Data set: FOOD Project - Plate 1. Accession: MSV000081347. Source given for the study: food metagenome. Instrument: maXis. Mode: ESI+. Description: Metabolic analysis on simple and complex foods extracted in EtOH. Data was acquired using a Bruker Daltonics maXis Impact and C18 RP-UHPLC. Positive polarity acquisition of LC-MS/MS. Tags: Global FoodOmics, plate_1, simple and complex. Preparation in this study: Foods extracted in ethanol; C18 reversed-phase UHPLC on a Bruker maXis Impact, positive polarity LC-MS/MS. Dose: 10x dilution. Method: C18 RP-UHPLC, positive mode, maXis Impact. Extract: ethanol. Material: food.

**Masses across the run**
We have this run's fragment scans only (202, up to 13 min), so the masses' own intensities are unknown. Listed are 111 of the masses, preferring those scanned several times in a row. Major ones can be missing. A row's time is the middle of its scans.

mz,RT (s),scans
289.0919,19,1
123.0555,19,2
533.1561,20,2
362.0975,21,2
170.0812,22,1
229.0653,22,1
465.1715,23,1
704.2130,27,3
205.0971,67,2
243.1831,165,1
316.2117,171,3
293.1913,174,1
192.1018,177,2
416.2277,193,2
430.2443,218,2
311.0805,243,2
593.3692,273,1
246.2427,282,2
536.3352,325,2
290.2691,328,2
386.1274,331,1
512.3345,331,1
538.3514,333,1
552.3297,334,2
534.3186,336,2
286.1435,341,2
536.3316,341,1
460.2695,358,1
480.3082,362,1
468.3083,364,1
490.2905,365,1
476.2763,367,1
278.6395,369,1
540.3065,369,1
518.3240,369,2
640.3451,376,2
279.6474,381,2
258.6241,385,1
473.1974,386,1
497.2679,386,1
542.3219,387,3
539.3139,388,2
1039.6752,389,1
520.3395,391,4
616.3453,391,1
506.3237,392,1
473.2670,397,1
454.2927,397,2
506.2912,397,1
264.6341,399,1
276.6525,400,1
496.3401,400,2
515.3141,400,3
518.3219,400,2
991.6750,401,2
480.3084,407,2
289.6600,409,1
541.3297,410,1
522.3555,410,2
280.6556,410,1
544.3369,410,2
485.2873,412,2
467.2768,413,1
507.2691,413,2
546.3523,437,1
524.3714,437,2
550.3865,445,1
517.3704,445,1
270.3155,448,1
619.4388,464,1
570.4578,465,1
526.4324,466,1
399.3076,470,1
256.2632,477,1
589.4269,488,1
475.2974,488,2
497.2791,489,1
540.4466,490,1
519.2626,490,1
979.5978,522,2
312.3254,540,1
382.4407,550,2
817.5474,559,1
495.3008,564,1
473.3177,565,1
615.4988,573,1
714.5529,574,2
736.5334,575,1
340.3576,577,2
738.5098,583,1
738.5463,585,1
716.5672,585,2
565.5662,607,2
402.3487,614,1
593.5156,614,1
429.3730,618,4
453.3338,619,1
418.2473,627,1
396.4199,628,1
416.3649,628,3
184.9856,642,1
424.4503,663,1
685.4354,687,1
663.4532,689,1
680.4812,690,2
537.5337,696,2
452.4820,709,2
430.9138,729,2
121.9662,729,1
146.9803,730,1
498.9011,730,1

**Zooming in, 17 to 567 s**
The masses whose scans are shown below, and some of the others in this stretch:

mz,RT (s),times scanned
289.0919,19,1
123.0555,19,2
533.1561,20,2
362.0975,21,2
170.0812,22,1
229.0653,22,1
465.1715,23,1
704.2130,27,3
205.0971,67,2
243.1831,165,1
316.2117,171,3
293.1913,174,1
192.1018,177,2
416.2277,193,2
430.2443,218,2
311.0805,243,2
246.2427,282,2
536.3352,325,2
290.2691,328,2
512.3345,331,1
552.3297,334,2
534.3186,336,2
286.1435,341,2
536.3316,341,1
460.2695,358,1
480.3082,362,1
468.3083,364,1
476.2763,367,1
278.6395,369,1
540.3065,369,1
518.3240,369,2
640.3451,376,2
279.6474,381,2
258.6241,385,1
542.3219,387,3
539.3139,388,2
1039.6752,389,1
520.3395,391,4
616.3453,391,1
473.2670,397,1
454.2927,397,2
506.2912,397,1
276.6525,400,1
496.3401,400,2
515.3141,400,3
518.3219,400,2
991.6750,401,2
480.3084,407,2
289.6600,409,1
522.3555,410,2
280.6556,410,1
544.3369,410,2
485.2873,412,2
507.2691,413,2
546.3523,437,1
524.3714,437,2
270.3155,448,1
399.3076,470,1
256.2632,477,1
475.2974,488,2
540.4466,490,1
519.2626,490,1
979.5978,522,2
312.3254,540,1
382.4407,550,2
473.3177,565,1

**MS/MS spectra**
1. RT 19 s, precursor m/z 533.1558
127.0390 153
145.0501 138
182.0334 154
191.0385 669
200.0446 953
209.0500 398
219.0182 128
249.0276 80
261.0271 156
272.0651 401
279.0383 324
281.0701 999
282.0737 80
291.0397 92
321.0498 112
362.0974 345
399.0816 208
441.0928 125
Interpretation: Neutral losses: C12H20O10 to 209.0500. By mass alone: 145.0501 C6H9O4+, 127.0390 C6H7O3+.

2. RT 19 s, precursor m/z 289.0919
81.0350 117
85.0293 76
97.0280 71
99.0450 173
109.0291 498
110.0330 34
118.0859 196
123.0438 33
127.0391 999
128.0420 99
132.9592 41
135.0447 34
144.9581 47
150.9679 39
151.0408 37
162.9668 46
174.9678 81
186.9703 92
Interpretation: Composition C12H17O8+; not identified further. This scan alone may not settle the call.
Peaks:
  85.0293 C4H5O2+
  97.0280 C5H5O2+
  99.0450 C5H7O2+
  109.0291 C6H5O2+
  127.0391 C6H7O3+

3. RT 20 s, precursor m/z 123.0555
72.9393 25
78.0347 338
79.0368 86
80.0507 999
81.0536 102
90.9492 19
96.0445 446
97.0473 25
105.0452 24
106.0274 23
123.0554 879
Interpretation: Tentative composition C6H7N2O+. This scan alone may not settle the call.

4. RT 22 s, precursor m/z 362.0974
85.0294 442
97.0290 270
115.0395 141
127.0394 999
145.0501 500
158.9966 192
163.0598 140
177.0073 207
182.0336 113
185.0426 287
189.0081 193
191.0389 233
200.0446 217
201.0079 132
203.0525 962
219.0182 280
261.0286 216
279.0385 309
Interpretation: Neutral losses: C6H10O5 to 200.0446, C6H12O6 to 182.0336. By mass alone: 145.0501 C6H9O4+, 127.0394 C6H7O3+, 115.0395 C5H7O3+, 97.0290 C5H5O2+.

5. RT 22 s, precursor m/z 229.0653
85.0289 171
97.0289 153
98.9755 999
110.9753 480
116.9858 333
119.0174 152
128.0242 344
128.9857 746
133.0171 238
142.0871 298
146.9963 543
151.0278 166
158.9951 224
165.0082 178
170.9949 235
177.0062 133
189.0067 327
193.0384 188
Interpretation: By mass alone: 97.0289 C5H5O2+, 85.0289 C4H5O2+.

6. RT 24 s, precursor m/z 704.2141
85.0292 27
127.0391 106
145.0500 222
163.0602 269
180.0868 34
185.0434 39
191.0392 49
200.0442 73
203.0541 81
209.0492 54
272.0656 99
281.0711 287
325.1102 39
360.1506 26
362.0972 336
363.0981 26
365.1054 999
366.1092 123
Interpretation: By mass alone: 163.0602 C6H11O5+, 145.0500 C6H9O4+, 127.0391 C6H7O3+. Possible markers: 163.0602 (hexose oxonium).

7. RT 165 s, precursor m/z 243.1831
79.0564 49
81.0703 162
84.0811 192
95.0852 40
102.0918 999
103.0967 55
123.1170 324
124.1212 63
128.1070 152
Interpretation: By mass alone: 128.1070 C7H14NO+, 123.1170 C9H15+, 102.0918 C5H12NO+, 84.0811 C5H10N+, 81.0703 C6H9+. Possible markers: 84.0811 (lysine or pipecolate immonium).

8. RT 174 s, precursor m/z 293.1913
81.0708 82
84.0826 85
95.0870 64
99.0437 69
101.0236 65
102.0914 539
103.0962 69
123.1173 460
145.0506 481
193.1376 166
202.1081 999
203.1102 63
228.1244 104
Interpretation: By mass alone: 123.1173 C9H15+, 102.0914 C5H12NO+.

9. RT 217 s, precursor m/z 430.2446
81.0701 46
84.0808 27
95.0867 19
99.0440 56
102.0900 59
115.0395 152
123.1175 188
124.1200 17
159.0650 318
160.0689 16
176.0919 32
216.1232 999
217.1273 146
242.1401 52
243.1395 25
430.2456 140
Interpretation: [M+H]+ of C21H35NO8, probably COC(=O)CCC(=O)OCCN1C(C)(C)CC(OC(=O)CCC(=O)OC)CC1(C)C. Likely class: Carboxylic acids and derivatives.
Ranked candidates for C21H35NO8 [M+H]+:
  COC(=O)CCC(=O)OCCN1C(C)(C)CC(OC(=O)CCC(=O)OC)CC1(C)C: 0.78
  other: 0.22
Peaks:
  81.0701 C6H9+
  99.0440 C5H7O2+
  115.0395 C5H7O3+ (*C(=O)CCC(=O)OC)
  123.1175 C9H15+
  159.0650 C7H11O4+ (*CCOC(=O)CCC(=O)OC)
  216.1232 C10H18NO4+
  430.2456 precursor

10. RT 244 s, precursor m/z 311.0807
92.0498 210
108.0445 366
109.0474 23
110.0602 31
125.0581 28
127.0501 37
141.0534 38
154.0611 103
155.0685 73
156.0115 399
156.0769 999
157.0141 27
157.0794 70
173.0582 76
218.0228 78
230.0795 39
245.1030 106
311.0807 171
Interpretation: [M+H]+ of C12H14N4O4S, probably Sulfadimethoxine, COc1cc(NS(=O)(=O)c2ccc(N)cc2)nc(OC)n1. Likely class: Benzene and substituted derivatives.
Ranked candidates for C12H14N4O4S [M+H]+:
  Sulfadimethoxine, COc1cc(NS(=O)(=O)c2ccc(N)cc2)nc(OC)n1: 0.79
  sulphamoprine, COc1cc(OC)nc(NS(=O)(=O)c2ccc(N)cc2)n1: 0.09
  Sulfadoxine, COc1ncnc(NS(=O)(=O)c2ccc(N)cc2)c1OC: 0.05
  other: 0.07
Peaks:
  92.0498 C6H6N+ (*c1ccc(N)cc1)
  108.0445 C6H6NO+
  154.0611 C6H8N3O2+ (*Nc1cc(OC)nc(OC)n1)
  156.0115 C6H6NO2S+ (*S(=O)(=O)c1ccc(N)cc1)
  156.0769 C6H10N3O2+ (*Nc1cc(OC)nc(OC)n1)
  218.0228 C6H8N3O4S+ (*S(=O)(=O)Nc1cc(OC)nc(OC)n1)
  245.1030 C12H13N4O2+ (loss of H2O2S)
  311.0807 precursor

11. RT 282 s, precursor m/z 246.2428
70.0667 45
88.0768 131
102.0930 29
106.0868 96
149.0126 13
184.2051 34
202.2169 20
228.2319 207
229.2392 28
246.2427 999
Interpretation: Composition C14H32NO2+; not identified further. Likely class: Fatty Acyls. This scan alone may not settle the call.
Peaks:
  202.2169 C12H28NO+ (loss of C2H4O)
  228.2319 C14H30NO+ (loss of H2O)
  246.2427 precursor

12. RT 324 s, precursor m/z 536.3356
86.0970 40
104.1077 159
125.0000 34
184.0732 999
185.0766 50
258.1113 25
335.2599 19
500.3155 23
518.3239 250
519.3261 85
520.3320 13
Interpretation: Ion C26H51NO8P+, likely [M+H]+ of C26H50NO8P; structure open. Likely class: Glycerophospholipids.
Peaks:
  104.1077 C5H14NO+
  184.0732 C5H15NO4P+
  518.3239 C26H49NO7P+ (loss of H2O)

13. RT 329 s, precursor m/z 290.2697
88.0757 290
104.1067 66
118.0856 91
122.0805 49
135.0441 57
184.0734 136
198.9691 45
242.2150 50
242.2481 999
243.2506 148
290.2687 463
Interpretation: Tentative composition C16H36NO3+.
Ranked candidates for C16H36NO3 [M]+:
  dodecyl-hydroxy-bis(2-hydroxyethyl)azanium, CCCCCCCCCCCC[N+](O)(CCO)CCO: 0.43
  other: 0.57
Peaks:
  88.0757 C4H10NO+
  104.1067 C5H14NO+
  118.0856 C5H12NO2+
  122.0805 C4H12NO3+
  242.2481 C15H32NO+ (loss of CH4O2)
  290.2687 precursor

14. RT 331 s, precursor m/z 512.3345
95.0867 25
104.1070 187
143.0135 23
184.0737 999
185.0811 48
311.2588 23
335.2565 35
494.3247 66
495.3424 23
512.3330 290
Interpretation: Tentatively the lipid LPC 16:0;O (C24H50NO8P, [M+H]+).
Peaks:
  104.1070 C5H14NO+
  184.0737 C5H15NO4P+
  185.0811 C9H13O4+
  494.3247 C24H49NO7P+ (loss of H2O)
  512.3330 precursor

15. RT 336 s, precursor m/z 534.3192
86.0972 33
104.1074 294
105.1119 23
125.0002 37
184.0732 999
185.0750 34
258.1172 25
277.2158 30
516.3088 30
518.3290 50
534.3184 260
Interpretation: Likely the lipid PC 18:2 (C26H48NO8P, [M+H]+).
Peaks:
  104.1074 C5H14NO+
  184.0732 C5H15NO4P+
  534.3184 precursor

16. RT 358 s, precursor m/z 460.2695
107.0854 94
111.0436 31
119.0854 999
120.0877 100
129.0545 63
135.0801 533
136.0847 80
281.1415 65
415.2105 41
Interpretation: By mass alone: 129.0545 C6H9O3+, 119.0854 C9H11+, 107.0854 C8H11+.

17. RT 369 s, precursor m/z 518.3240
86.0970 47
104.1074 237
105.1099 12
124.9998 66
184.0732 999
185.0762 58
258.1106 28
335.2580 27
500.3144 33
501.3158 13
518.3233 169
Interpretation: Lipid: LPC 18:3 (C26H48NO7P, [M+H]+).
Peaks:
  86.0970 C5H12N+
  104.1074 C5H14NO+
  124.9998 C2H6O4P+
  184.0732 C5H15NO4P+
  518.3233 precursor

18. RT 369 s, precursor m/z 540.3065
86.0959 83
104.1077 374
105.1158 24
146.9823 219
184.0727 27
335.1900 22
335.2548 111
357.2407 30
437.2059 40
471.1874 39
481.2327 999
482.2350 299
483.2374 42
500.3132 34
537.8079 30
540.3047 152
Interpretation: Elutes with scan 17, and together they fit one molecule, C26H48NO7P, as [M+H]+ there and [M+Na]+ here. The ion is then C26H48NNaO7P+.
Peaks:
  86.0959 C5H12N+
  104.1077 C5H14NO+
  146.9823 C2H5NaO4P+
  437.2059 C21H35NaO6P+
  481.2327 C23H39NaO7P+ (loss of C3H9N)
  540.3047 precursor

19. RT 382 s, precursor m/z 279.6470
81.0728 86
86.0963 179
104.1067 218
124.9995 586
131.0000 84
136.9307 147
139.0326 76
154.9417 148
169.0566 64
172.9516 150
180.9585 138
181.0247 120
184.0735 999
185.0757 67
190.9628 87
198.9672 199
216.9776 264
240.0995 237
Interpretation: Unknown.

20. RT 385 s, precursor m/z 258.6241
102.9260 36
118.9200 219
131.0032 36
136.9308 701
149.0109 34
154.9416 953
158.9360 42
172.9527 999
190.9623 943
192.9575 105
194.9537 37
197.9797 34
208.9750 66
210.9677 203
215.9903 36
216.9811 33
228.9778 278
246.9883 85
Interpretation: Reads as inorganic or metal-containing ion.

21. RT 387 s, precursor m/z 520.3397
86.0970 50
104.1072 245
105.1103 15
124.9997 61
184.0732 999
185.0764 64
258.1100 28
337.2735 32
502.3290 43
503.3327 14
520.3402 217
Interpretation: LPC 18:2, C26H50NO7P, [M+H]+; lysophosphatidylcholine by its class-specific fragments.
Peaks:
  86.0970 C5H12N+
  104.1072 C5H14NO+
  124.9997 C2H6O4P+
  184.0732 C5H15NO4P+
  502.3290 C26H49NO6P+ (loss of H2O)
  520.3402 precursor

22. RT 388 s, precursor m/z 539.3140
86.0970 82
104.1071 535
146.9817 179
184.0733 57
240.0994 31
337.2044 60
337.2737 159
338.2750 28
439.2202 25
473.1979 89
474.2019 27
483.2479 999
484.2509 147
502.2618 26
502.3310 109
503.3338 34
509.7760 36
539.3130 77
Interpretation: By mass alone: 104.1071 C5H14NO+, 86.0970 C5H12N+. Possible markers: 104.1071 (choline).

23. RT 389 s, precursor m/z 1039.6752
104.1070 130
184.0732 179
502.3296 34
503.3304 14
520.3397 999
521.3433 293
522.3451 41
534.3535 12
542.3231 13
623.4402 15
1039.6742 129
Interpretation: Comes out with scan 21, and the two masses fit one molecule, C26H50NO7P, as [M+H]+ there and [2M+H]+ here. The ion is then C52H101N2O14P2+.

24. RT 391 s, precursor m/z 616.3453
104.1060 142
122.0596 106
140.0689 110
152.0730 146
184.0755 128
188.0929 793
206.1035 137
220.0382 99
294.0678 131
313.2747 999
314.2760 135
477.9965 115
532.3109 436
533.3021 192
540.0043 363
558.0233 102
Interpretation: Ion C27H55NO12P+, likely [M+H]+ of C27H54NO12P; structure open. Likely class: Glycerophospholipids.
Ranked candidates for C27H54NO12P [M+H]+:
  CCCCCCCCCCCCCCCC(=O)OCC(O)COP(=O)(O)OCCNCC1(O)OCC(O)C(O)C1O: 0.41
  CCCCCCCCCCCCCCCC(=O)OC(CO)COP(=O)(O)OCCNCC1(O)OCC(O)C(O)C1O: 0.13
  other: 0.46
Peaks:
  122.0596 C7H8NO+
  184.0755 C12H10NO+
  188.0929 C8H14NO4+
  206.1035 C8H16NO5+
  220.0382 C7H11NO5P+
  313.2747 C19H37O3+

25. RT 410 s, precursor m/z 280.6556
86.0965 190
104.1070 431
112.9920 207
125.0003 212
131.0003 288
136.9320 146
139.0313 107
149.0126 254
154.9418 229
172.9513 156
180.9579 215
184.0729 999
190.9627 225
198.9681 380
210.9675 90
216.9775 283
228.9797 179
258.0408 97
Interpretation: Unknown.

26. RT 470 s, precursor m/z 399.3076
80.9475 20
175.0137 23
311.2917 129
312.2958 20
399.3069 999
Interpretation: Tentative composition C21H44NaO5+. This ion alone may not settle the call.

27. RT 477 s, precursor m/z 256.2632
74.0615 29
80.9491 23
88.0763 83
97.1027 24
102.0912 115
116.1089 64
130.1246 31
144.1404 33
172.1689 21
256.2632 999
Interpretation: Tentatively Palmitamide, CCCCCCCCCCCCCCCC(N)=O or a related isomer (C16H33NO, [M+H]+). Likely class: Fatty Acyls. This scan alone may not settle the call.
Ranked candidates for C16H33NO [M+H]+:
  Palmitamide, CCCCCCCCCCCCCCCC(N)=O: 0.44
  N-methylpentadecanamide, CCCCCCCCCCCCCCC(=O)NC: 0.04
  other: 0.52
Peaks:
  88.0763 C4H10NO+
  102.0912 C5H12NO+
  172.1689 C10H22NO+ (loss of C6H12)
  256.2632 precursor

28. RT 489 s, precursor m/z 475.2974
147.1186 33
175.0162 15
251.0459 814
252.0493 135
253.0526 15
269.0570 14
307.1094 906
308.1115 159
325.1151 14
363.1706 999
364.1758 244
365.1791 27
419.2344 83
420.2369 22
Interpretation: Tentative composition C28H44O4P+. This ion alone may not settle the call.

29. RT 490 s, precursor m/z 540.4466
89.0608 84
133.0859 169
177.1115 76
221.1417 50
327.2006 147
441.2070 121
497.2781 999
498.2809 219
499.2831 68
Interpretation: Tentative composition C28H62NO8+. Some main peaks are unassigned, so the spectrum may be mixed.

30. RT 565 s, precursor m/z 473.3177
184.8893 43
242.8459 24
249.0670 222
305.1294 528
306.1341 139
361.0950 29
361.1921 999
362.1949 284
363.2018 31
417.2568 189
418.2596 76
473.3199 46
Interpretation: Ion C29H46O3P+, likely [M+H]+ of C29H45O3P; structure open.

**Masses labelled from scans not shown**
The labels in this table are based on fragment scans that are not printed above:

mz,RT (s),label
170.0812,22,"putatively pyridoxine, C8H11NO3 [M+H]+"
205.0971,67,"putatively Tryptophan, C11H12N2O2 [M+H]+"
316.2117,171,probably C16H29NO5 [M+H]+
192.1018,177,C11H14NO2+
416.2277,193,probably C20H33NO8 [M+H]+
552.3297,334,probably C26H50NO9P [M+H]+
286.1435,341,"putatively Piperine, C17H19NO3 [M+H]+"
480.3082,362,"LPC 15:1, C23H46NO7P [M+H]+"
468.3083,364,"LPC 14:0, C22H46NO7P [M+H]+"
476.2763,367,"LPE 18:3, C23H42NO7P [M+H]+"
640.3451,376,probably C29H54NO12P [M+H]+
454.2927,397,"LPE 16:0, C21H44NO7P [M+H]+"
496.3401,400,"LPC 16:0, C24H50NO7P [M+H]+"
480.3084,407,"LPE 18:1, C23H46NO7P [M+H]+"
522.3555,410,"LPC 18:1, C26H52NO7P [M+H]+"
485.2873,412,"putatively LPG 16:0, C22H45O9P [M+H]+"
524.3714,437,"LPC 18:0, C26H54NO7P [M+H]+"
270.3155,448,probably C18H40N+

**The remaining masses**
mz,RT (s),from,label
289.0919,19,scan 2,probably C12H17O8+
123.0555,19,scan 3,tentatively C6H7N2O+
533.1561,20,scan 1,unknown
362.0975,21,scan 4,unknown
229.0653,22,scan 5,unknown
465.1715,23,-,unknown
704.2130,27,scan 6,unknown
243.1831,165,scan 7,unknown
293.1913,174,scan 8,unknown
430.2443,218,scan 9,"likely COC(=O)CCC(=O)OCCN1C(C)(C)CC(OC(=O)CCC(=O)OC)CC1(C)C, C21H35NO8 [M+H]+, usually a lab contaminant"
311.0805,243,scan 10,"likely Sulfadimethoxine, C12H14N4O4S [M+H]+, often an added standard"
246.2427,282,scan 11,probably C14H32NO2+
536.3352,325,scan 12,probably C26H50NO8P [M+H]+
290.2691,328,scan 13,tentatively C16H36NO3+
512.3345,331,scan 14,"tentatively LPC 16:0;O, C24H50NO8P [M+H]+"
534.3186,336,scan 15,"likely PC 18:2, C26H48NO8P [M+H]+"
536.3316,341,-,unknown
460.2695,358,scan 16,unknown
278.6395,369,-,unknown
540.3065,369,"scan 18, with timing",probably [M+Na]+ of the molecule that gives 518.3240 (LPC 18:3)
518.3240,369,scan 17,"LPC 18:3, C26H48NO7P [M+H]+"
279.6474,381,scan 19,unknown
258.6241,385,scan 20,probably an inorganic or metal-containing ion
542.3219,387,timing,probably [M+Na]+ of the molecule that gives 520.3395 (LPC 18:2)
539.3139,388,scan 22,unknown
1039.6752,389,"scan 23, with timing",probably [2M+H]+ of the molecule that gives 520.3395 (LPC 18:2)
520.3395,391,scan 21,"LPC 18:2, C26H50NO7P [M+H]+"
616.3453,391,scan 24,probably C27H54NO12P [M+H]+
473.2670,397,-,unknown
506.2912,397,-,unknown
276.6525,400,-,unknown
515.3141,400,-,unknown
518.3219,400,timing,probably [M+Na]+ of the molecule that gives 496.3401 (LPC 16:0)
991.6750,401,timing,probably [2M+H]+ of the molecule that gives 496.3401 (LPC 16:0)
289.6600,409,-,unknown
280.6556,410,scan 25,unknown
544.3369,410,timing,probably [M+Na]+ of the molecule that gives 522.3555 (LPC 18:1)
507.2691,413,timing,probably [M+Na]+ of the molecule that gives 485.2873 (putatively LPG 16:0)
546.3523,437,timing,probably [M+Na]+ of the molecule that gives 524.3714 (LPC 18:0)
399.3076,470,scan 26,tentatively C21H44NaO5+
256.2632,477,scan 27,"tentatively Palmitamide or an isomer, C16H33NO [M+H]+, usually a lab contaminant"
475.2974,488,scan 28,tentatively C28H44O4P+
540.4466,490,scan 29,tentatively C28H62NO8+ (the spectrum may be mixed)
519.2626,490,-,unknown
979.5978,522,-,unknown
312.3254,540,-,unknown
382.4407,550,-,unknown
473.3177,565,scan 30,probably C29H45O3P [M+H]+

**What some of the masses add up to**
- At 369 s, 2 masses probably come from one molecule, LPC 18:3 (C26H48NO7P): 518.3240 [M+H]+ and 540.3065 [M+Na]+.
- At 391 s, 3 masses probably come from one molecule, LPC 18:2 (C26H50NO7P): 520.3395 [M+H]+, 542.3219 [M+Na]+ and 1039.6752 [2M+H]+.
- At 400 s, 3 masses probably come from one molecule, LPC 16:0 (C24H50NO7P): 496.3401 [M+H]+, 518.3219 [M+Na]+ and 991.6750 [2M+H]+.
- At 410 s, 2 masses probably come from one molecule, LPC 18:1 (C26H52NO7P): 522.3555 [M+H]+ and 544.3369 [M+Na]+.
- At 412 s, 2 masses probably come from one molecule, putatively LPG 16:0 (C22H45O9P): 485.2873 [M+H]+ and 507.2691 [M+Na]+.
- At 437 s, 2 masses probably come from one molecule, LPC 18:0 (C26H54NO7P): 524.3714 [M+H]+ and 546.3523 [M+Na]+.